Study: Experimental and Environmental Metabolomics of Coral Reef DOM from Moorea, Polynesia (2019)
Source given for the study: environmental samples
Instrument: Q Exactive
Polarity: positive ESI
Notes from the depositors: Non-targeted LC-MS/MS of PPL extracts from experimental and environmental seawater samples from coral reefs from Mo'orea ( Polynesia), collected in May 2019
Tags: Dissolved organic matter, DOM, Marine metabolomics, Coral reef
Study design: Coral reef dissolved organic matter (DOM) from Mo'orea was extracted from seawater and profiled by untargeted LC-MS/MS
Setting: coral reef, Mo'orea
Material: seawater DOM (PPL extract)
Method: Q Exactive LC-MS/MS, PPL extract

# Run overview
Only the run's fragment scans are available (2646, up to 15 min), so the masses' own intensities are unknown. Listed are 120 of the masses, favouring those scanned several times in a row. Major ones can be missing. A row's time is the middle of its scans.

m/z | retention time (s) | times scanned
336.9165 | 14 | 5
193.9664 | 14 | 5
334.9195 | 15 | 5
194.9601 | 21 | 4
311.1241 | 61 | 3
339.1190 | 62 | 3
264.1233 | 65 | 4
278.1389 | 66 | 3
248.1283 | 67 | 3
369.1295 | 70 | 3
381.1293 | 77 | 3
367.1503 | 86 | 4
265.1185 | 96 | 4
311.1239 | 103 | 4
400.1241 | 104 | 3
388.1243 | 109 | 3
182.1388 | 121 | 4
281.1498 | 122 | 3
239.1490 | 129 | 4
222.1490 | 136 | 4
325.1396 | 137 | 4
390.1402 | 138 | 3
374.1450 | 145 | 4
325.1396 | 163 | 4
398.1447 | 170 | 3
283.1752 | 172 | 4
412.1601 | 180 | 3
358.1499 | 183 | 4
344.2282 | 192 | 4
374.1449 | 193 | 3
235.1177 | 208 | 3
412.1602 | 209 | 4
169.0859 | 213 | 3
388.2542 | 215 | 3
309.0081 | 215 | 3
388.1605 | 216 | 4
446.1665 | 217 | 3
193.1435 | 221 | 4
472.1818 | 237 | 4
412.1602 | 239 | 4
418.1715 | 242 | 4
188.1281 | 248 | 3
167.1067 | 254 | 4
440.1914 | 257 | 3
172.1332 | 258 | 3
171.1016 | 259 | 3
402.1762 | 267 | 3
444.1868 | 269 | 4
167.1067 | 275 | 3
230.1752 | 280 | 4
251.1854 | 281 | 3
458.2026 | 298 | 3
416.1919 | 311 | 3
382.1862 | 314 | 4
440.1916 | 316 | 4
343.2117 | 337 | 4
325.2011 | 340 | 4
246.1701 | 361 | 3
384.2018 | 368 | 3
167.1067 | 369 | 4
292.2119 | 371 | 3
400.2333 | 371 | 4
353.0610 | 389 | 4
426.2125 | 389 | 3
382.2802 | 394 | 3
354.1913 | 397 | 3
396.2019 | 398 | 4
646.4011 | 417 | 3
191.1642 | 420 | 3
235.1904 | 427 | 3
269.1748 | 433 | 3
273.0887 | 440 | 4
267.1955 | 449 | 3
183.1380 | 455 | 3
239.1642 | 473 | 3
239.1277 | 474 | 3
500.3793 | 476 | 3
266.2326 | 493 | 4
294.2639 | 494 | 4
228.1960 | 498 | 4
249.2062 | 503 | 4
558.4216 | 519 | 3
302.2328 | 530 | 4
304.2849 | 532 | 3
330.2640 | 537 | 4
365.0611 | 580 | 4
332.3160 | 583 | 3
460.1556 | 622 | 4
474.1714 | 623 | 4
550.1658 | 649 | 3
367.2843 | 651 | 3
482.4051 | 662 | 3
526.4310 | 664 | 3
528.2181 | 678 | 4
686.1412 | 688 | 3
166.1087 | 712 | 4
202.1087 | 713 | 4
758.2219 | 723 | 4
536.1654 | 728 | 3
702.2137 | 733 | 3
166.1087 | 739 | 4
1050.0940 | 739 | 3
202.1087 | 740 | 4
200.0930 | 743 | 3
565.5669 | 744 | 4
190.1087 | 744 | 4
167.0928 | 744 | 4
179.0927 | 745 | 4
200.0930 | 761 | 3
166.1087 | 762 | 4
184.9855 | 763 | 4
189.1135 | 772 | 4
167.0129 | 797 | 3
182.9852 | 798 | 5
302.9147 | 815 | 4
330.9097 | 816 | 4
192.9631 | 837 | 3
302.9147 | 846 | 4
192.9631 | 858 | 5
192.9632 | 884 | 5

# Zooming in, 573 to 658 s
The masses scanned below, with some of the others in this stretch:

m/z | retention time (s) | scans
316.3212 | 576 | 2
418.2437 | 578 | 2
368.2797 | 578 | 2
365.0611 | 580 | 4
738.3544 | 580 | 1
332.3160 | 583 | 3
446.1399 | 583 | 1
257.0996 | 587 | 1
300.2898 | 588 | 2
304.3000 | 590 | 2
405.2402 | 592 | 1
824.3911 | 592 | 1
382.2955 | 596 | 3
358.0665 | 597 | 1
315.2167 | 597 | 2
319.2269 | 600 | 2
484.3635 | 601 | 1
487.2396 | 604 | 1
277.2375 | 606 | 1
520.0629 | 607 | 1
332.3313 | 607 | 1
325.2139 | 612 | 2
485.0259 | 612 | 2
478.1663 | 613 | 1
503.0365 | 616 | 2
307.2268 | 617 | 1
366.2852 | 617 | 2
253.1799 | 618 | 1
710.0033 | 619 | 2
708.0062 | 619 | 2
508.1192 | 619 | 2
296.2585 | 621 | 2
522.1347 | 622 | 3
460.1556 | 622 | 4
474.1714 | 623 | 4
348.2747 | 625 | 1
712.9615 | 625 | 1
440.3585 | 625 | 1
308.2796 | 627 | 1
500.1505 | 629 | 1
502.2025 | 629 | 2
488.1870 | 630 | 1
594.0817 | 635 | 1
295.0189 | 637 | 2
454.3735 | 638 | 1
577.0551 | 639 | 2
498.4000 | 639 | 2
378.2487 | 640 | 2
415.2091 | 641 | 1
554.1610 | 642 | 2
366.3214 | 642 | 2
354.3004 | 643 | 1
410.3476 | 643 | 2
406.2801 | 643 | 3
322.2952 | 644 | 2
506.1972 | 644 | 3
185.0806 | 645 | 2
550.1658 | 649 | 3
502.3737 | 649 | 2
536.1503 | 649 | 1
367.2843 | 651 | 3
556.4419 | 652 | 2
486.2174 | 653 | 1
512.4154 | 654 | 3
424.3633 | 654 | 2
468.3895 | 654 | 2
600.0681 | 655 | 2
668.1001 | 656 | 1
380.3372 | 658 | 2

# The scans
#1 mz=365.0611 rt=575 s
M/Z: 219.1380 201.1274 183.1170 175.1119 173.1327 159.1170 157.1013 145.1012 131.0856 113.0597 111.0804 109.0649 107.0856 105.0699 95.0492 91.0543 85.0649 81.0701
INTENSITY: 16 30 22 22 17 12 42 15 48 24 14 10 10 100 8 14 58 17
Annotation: Fragments with one fitting formula: 159.1170 C12H15+, 157.1013 C12H13+, 145.1012 C11H13+, 131.0856 C10H11+, 113.0597 C6H9O2+, 111.0804 C7H11O+, 109.0649 C7H9O+, 107.0856 C8H11+, 105.0699 C8H9+, 95.0492 C6H7O+, 91.0543 C7H7+, 85.0649 C5H9O+, 81.0701 C6H9+. No confident formula. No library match.

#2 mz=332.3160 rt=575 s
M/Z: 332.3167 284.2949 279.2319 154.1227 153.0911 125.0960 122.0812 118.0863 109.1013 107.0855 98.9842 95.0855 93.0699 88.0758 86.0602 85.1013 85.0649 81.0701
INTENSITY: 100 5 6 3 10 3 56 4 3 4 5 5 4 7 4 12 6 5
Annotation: Best ion formula, uncertain: C19H42NO3+. (p = 0.67).
Annotated peaks: 332.3167 C19H42NO3+ (precursor); 284.2949 C18H38NO+ loss of CH4O2; 154.1227 C9H16NO+; 125.0960 C8H13O+; 122.0812 C4H12NO3+; 118.0863 C5H12NO2+; 109.1013 C8H13+; 107.0855 C8H11+; 95.0855 C7H11+; 93.0699 C7H9+; 88.0758 C4H10NO+; 86.0602 C4H8NO+; 85.1013 C6H13+; 85.0649 C5H9O+; 81.0701 C6H9+

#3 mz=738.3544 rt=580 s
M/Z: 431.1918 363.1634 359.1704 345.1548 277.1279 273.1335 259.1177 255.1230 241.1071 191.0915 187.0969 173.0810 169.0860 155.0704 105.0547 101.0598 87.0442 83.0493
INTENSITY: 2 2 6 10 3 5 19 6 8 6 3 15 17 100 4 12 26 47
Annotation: C33H56NO17+; most likely C33H52O17 as [M+NH4]+. No structure assigned. (p = 0.98).
Annotated peaks: 359.1704 C17H27O8+; 345.1548 C16H25O8+; 273.1335 C13H21O6+; 259.1177 C12H19O6+; 255.1230 C13H19O5+; 241.1071 C12H17O5+; 191.0915 C8H15O5+; 173.0810 C8H13O4+; 169.0860 C9H13O3+; 155.0704 C8H11O3+; 101.0598 C5H9O2+; 87.0442 C4H7O2+; 83.0493 C5H7O+

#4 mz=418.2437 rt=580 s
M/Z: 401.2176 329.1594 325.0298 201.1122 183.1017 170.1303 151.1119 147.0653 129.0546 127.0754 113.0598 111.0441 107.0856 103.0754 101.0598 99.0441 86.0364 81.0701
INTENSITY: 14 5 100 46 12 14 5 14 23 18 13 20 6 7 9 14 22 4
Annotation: Composition C20H36NO8+; not identified further. (p = 0.98).
Annotated peaks: 401.2176 C20H33O8+ loss of NH3; 329.1594 C16H25O7+ loss of C4H11NO; 201.1122 C10H17O4+; 183.1017 C10H15O3+; 151.1119 C10H15O+; 147.0653 C6H11O4+; 129.0546 C6H9O3+; 127.0754 C7H11O2+; 113.0598 C6H9O2+; 111.0441 C6H7O2+; 107.0856 C8H11+; 103.0754 C5H11O2+; 101.0598 C5H9O2+; 99.0441 C5H7O2+; 81.0701 C6H9+

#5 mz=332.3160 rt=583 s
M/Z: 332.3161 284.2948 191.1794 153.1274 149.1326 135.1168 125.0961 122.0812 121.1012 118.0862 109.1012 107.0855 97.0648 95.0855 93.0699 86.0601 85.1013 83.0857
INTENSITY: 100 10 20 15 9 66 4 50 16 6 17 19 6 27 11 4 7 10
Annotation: Best ion formula, uncertain: C19H42NO3+. A better scan would help confirm this. (p = 0.68).
Annotated peaks: 332.3161 C19H42NO3+ (precursor); 284.2948 C18H38NO+ loss of CH4O2; 153.1274 C10H17O+; 149.1326 C11H17+; 135.1168 C10H15+; 125.0961 C8H13O+; 122.0812 C4H12NO3+; 121.1012 C9H13+; 118.0862 C5H12NO2+; 109.1012 C8H13+; 107.0855 C8H11+; 97.0648 C6H9O+; 95.0855 C7H11+; 93.0699 C7H9+; 86.0601 C4H8NO+; 85.1013 C6H13+; 83.0857 C6H11+

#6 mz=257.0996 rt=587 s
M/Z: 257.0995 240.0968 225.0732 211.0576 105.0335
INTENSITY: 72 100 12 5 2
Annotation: C16H17OS+; most likely C16H16OS as [M+H]+. No structure assigned. (p = 0.90).
Candidates for C16H16OS [M+H]+, with the chance of each: 3-ethyl-8-methyl-6H-benzo[c]thiochromene 5-oxide, CCc1ccc2c(c1)S(=O)Cc1cc(C)ccc1-2 (0.04); 2,9,9-trimethylthioxanthene 10-oxide, Cc1ccc2c(c1)C(C)(C)c1ccccc1S2=O (0.03); CCc1ccc2c(c1)S(=O)c1cc(CC)ccc1-2 (in silico) (0.03); none of these (0.90)
Annotated peaks: 257.0995 C16H17OS+ (precursor); 240.0968 C16H16S+•; 225.0732 C15H13S+ loss of CH4O; 211.0576 C14H11S+ loss of C2H6O

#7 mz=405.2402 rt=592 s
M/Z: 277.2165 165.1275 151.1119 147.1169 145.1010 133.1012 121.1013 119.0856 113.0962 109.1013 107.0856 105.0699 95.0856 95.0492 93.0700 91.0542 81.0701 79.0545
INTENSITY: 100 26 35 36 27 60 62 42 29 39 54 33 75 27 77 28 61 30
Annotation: Formula only (level 4): ion C22H38KO4+; adduct uncertain.
Annotated peaks: 277.2165 C18H29O2+; 165.1275 C11H17O+; 151.1119 C10H15O+; 147.1169 C11H15+; 145.1010 C11H13+; 133.1012 C10H13+; 121.1013 C9H13+; 119.0856 C9H11+; 113.0962 C7H13O+; 109.1013 C8H13+; 107.0856 C8H11+; 105.0699 C8H9+; 95.0856 C7H11+; 95.0492 C6H7O+; 93.0700 C7H9+; 91.0542 C7H7+; 81.0701 C6H9+; 79.0545 C6H7+

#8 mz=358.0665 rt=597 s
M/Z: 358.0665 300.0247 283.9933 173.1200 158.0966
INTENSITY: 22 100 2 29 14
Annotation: Formula candidates: C12H18NNaO8P+ 0.46; C19H17ClNO2S+ 0.45. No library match.

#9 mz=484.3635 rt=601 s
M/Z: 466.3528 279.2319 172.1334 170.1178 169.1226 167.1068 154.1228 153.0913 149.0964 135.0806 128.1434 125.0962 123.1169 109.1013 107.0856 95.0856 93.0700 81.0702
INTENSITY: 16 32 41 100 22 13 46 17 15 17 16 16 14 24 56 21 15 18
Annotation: Composition C27H50NO6+; not identified further. (p = 0.95).
Annotated peaks: 466.3528 C27H48NO5+ loss of H2O; 279.2319 C18H31O2+; 172.1334 C9H18NO2+; 170.1178 C9H16NO2+; 169.1226 C10H17O2+; 167.1068 C10H15O2+; 154.1228 C9H16NO+; 153.0913 C9H13O2+; 149.0964 C10H13O+; 135.0806 C9H11O+; 128.1434 C8H18N+; 125.0962 C8H13O+; 123.1169 C9H15+; 109.1013 C8H13+; 107.0856 C8H11+; 95.0856 C7H11+; 93.0700 C7H9+; 81.0702 C6H9+

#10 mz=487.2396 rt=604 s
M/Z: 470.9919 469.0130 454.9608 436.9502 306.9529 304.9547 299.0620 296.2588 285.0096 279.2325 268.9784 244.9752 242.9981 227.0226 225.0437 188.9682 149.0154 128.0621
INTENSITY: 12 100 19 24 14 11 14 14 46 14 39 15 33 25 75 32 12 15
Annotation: No confident formula. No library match.

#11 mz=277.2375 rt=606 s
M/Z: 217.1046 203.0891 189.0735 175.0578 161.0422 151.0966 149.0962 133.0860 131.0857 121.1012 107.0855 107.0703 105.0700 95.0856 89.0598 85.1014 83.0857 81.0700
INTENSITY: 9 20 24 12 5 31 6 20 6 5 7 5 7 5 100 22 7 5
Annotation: C15H33O4+; most likely C15H32O4 as [M+H]+. No structure assigned. (p = 0.99).
Candidates for C15H32O4 [M+H]+, with the chance of each: 2-[2-(2-nonoxyethoxy)ethoxy]ethanol, CCCCCCCCCOCCOCCOCCO (0.17); none of these (0.83)
Annotated peaks: 151.0966 C6H15O4+; 121.1012 C9H13+; 107.0855 C8H11+; 107.0703 C4H11O3+; 105.0700 C8H9+; 95.0856 C7H11+; 85.1014 C6H13+; 83.0857 C6H11+; 81.0700 C6H9+

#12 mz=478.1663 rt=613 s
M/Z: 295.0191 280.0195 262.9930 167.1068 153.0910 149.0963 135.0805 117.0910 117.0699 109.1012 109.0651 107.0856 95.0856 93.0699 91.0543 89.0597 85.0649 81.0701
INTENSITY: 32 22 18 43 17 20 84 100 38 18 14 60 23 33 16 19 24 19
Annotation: Fragments with one fitting formula: 167.1068 C10H15O2+, 153.0910 C9H13O2+, 149.0963 C10H13O+, 135.0805 C9H11O+, 117.0910 C6H13O2+, 117.0699 C9H9+, 109.1012 C8H13+, 109.0651 C7H9O+, 107.0856 C8H11+, 95.0856 C7H11+, 93.0699 C7H9+, 91.0543 C7H7+, 89.0597 C4H9O2+, 85.0649 C5H9O+, 81.0701 C6H9+. No confident formula. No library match.

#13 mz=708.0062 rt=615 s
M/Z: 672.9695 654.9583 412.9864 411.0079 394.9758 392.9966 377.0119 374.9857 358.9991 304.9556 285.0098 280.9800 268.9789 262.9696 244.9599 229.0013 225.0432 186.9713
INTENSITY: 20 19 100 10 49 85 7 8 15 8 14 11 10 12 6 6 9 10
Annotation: Losses from the precursor: H2O + NH3 to 672.9695. No confident formula. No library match.

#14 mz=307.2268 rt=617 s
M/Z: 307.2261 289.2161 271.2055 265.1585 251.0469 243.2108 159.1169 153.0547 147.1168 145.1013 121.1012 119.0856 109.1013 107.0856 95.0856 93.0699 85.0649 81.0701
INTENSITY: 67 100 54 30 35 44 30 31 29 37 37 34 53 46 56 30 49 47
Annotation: Composition C19H31O3+; not identified further. (p = 1.00).
Annotated peaks: 307.2261 C19H31O3+ (precursor); 289.2161 C19H29O2+ loss of H2O; 271.2055 C19H27O+ loss of 2 H2O; 243.2108 C18H27+ loss of CH2O2 + H2O; 159.1169 C12H15+; 153.0547 C8H9O3+; 147.1168 C11H15+; 145.1013 C11H13+; 121.1012 C9H13+; 119.0856 C9H11+; 109.1013 C8H13+; 107.0856 C8H11+; 95.0856 C7H11+; 93.0699 C7H9+; 85.0649 C5H9O+; 81.0701 C6H9+

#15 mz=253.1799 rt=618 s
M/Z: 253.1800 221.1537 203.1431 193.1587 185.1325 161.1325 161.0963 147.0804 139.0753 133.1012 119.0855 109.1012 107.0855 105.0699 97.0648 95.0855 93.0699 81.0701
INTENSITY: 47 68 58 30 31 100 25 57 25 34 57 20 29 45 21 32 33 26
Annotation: Level 3: related to the [M+H]+ ion of Terrecyclic Acid, C=C1C(=O)CC2C3CCC(C(=O)O)C12CC3(C)C, with +H4 (+4.0313 Da). Likely C15H24O3, observed as [M+H]+. The link is tentative.
Annotated peaks: 253.1800 C15H25O3+ (precursor); 221.1537 C14H21O2+ loss of CH4O; 203.1431 C14H19O+; 193.1587 C13H21O+ loss of C2H4O2; 185.1325 C14H17+; 161.1325 C12H17+ loss of C3H8O3; 133.1012 C10H13+; 119.0855 C9H11+; 109.1012 C8H13+; 107.0855 C8H11+; 105.0699 C8H9+; 95.0855 C7H11+; 93.0699 C7H9+

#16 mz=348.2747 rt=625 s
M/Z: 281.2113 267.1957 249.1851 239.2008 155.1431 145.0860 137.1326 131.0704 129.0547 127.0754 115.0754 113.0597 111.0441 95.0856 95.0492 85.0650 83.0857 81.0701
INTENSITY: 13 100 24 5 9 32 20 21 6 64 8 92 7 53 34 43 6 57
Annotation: C18H38NO5+; most likely C18H34O5 as [M+NH4]+. No structure assigned. (p = 0.94).
Annotated peaks: 281.2113 C17H29O3+; 267.1957 C16H27O3+; 249.1851 C16H25O2+; 239.2008 C15H27O2+; 155.1431 C10H19O+; 145.0860 C7H13O3+; 137.1326 C10H17+; 131.0704 C6H11O3+; 129.0547 C6H9O3+; 127.0754 C7H11O2+; 115.0754 C6H11O2+; 113.0597 C6H9O2+; 111.0441 C6H7O2+; 95.0856 C7H11+; 95.0492 C6H7O+; 85.0650 C5H9O+; 83.0857 C6H11+; 81.0701 C6H9+

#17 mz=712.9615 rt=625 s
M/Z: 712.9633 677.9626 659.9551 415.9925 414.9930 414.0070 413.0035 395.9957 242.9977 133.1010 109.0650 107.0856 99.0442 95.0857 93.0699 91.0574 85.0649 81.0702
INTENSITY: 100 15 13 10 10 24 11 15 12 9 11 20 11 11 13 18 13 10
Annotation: Fragments with one fitting formula: 133.1010 C10H13+, 109.0650 C7H9O+, 107.0856 C8H11+, 99.0442 C5H7O2+, 95.0857 C7H11+, 93.0699 C7H9+, 85.0649 C5H9O+, 81.0702 C6H9+. No confident formula. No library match.

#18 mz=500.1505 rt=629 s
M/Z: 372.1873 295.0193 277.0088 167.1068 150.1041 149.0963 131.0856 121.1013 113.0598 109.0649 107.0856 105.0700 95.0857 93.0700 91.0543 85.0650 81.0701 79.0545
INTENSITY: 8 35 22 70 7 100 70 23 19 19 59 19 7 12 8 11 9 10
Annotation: Fragments with one fitting formula: 167.1068 C10H15O2+, 149.0963 C10H13O+, 131.0856 C10H11+, 121.1013 C9H13+, 113.0598 C6H9O2+, 109.0649 C7H9O+, 107.0856 C8H11+, 105.0700 C8H9+, 95.0857 C7H11+, 93.0700 C7H9+, 91.0543 C7H7+, 85.0650 C5H9O+, 81.0701 C6H9+, 79.0545 C6H7+. Formula candidates: C29H23FNO6+ 0.49. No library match.

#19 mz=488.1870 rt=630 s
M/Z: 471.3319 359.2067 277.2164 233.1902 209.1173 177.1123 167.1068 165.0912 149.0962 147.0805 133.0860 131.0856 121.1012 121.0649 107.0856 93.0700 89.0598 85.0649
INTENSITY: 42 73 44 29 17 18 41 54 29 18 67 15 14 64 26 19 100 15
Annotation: Fragments with one fitting formula: 167.1068 C10H15O2+, 165.0912 C10H13O2+, 149.0962 C10H13O+, 133.0860 C6H13O3+, 131.0856 C10H11+, 121.1012 C9H13+, 121.0649 C8H9O+, 107.0856 C8H11+, 93.0700 C7H9+, 89.0598 C4H9O2+, 85.0649 C5H9O+. No confident formula. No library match.

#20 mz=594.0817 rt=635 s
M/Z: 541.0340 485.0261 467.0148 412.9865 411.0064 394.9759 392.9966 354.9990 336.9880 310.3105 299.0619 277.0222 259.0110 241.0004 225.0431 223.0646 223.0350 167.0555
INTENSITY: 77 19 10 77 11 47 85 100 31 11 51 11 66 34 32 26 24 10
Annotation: No confident formula. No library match.

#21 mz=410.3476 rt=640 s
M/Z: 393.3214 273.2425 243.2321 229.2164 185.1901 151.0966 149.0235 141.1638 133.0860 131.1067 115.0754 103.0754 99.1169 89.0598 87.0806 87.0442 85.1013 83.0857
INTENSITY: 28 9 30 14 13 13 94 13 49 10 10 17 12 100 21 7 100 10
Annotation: C21H48NO6+; most likely C21H44O6 as [M+NH4]+. No structure assigned. (p = 0.99).
Annotated peaks: 393.3214 C21H45O6+ loss of NH3; 185.1901 C12H25O+; 151.0966 C6H15O4+; 141.1638 C10H21+; 131.1067 C7H15O2+; 115.0754 C6H11O2+; 103.0754 C5H11O2+; 99.1169 C7H15+; 87.0806 C5H11O+; 87.0442 C4H7O2+; 85.1013 C6H13+; 83.0857 C6H11+

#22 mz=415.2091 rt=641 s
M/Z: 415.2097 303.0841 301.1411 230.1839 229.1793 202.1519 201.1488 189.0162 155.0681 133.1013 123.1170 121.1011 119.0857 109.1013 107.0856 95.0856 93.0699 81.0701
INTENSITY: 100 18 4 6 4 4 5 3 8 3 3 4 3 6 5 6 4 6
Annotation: C22H32NaO6+; most likely C22H32O6 as [M+Na]+. No structure assigned. (p = 0.91).
Annotated peaks: 415.2097 C22H32NaO6+ (precursor); 303.0841 C14H16NaO6+; 301.1411 C16H22NaO4+; 229.1793 C13H25O3+; 201.1488 C11H21O3+; 189.0162 C8H6NaO4+; 155.0681 C6H12NaO3+; 133.1013 C10H13+; 123.1170 C9H15+; 121.1011 C9H13+; 119.0857 C9H11+; 109.1013 C8H13+; 107.0856 C8H11+; 95.0856 C7H11+; 93.0699 C7H9+; 81.0701 C6H9+

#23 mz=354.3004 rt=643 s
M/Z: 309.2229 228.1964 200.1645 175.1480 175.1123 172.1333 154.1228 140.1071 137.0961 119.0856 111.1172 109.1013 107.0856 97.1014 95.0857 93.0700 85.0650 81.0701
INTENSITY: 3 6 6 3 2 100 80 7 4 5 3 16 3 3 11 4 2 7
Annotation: Level 3: related to the [M+H]+ ion of GABA-C12:0, CCCCCCCCCCCC(=O)NCCCC(=O)O, with +C5H8 (+68.0626 Da). Likely C21H39NO3, observed as [M+H]+. The scaffold is a hypothesis.
Annotated peaks: 172.1333 C9H18NO2+; 154.1228 C9H16NO+; 137.0961 C9H13O+; 109.1013 C8H13+; 97.1014 C7H13+; 95.0857 C7H11+; 81.0701 C6H9+

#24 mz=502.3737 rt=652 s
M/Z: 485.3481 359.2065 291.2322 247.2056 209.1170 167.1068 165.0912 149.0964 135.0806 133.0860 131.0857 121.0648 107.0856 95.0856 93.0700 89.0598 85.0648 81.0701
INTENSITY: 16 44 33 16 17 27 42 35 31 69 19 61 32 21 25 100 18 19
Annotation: Composition C27H52NO7+; not identified further. (p = 1.00).
Annotated peaks: 485.3481 C27H49O7+ loss of NH3; 359.2065 C18H31O7+; 247.2056 C17H27O+; 209.1170 C12H17O3+; 167.1068 C10H15O2+; 165.0912 C10H13O2+; 149.0964 C10H13O+; 135.0806 C9H11O+; 131.0857 C10H11+; 121.0648 C8H9O+; 107.0856 C8H11+; 95.0856 C7H11+; 93.0700 C7H9+; 85.0648 C5H9O+; 81.0701 C6H9+

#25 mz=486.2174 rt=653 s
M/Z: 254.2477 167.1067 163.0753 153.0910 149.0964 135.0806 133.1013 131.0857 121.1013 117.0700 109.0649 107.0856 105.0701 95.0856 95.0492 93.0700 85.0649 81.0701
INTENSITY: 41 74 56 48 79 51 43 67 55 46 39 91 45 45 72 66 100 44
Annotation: Fragments with one fitting formula: 167.1067 C10H15O2+, 153.0910 C9H13O2+, 149.0964 C10H13O+, 135.0806 C9H11O+, 133.1013 C10H13+, 131.0857 C10H11+, 121.1013 C9H13+, 117.0700 C9H9+, 109.0649 C7H9O+, 107.0856 C8H11+, 105.0701 C8H9+, 95.0856 C7H11+, 95.0492 C6H7O+, 93.0700 C7H9+, 85.0649 C5H9O+, 81.0701 C6H9+. Formula candidates: C19H36NO13+ 0.36. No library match.

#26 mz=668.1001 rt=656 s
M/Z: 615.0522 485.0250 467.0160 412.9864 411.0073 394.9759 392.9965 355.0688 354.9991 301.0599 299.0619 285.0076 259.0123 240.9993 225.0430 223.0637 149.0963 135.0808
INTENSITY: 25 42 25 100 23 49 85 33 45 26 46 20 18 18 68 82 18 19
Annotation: Fragments with one fitting formula: 149.0963 C10H13O+, 135.0808 C9H11O+. No confident formula. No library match.

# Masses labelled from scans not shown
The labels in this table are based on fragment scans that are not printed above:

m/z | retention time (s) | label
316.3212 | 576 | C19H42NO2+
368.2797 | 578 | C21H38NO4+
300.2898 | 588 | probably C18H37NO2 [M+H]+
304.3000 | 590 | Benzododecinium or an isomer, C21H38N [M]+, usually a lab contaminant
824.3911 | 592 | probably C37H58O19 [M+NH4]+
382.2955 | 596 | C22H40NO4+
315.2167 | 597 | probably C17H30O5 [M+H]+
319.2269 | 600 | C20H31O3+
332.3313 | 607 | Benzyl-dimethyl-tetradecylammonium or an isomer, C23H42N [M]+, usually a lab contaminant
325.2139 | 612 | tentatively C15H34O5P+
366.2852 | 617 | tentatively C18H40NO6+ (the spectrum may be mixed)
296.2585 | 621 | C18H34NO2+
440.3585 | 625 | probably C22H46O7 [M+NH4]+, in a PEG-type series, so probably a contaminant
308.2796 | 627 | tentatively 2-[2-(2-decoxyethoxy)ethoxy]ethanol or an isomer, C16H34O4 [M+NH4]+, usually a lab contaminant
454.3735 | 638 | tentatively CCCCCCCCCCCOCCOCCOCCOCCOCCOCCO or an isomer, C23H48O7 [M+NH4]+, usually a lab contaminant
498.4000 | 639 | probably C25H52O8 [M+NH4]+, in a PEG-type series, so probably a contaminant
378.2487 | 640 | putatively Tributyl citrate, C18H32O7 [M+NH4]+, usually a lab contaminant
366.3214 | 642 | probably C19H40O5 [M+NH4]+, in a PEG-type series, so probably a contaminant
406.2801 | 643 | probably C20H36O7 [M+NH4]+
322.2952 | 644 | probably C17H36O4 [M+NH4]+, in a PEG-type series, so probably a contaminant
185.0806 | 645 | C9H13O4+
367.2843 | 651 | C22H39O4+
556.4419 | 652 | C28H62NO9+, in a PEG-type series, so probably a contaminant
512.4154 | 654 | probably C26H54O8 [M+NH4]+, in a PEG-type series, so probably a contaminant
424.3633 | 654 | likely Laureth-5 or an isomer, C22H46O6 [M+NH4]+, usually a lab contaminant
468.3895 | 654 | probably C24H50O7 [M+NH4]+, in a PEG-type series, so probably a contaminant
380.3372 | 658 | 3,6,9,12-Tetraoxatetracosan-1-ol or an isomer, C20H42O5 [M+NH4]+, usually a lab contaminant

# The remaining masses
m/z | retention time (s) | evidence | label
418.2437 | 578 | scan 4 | C20H36NO8+
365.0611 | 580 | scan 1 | not assigned
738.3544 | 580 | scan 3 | probably C33H52O17 [M+NH4]+
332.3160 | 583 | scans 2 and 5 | tentatively C19H42NO3+
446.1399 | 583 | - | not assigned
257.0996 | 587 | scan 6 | probably C16H16OS [M+H]+
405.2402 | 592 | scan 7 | C22H38KO4+
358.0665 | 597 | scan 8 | not assigned
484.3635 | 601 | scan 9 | C27H50NO6+
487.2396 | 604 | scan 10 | not assigned
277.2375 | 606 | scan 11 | probably C15H32O4 [M+H]+
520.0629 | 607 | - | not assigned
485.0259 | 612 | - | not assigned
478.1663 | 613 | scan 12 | not assigned
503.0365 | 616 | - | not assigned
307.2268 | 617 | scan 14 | C19H31O3+
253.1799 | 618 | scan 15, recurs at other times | probably C15H24O3 [M+H]+ (perhaps background, or a peak's tail)
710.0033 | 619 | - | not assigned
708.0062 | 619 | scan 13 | not assigned
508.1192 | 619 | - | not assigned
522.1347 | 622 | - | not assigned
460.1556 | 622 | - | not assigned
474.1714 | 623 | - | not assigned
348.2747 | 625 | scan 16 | probably C18H34O5 [M+NH4]+
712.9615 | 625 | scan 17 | not assigned
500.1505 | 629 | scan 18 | not assigned
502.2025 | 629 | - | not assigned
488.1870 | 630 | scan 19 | not assigned
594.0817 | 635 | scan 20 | not assigned
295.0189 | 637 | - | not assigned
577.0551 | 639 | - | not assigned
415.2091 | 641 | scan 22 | probably C22H32O6 [M+Na]+
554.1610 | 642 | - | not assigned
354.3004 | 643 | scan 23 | probably C21H39NO3 [M+H]+
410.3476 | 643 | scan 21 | probably C21H44O6 [M+NH4]+, in a PEG-type series, so probably a contaminant
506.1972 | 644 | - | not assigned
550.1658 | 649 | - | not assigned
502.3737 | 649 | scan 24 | C27H52NO7+, in a PEG-type series, so probably a contaminant
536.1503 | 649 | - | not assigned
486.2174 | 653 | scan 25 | not assigned
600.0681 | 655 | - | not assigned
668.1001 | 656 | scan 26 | not assigned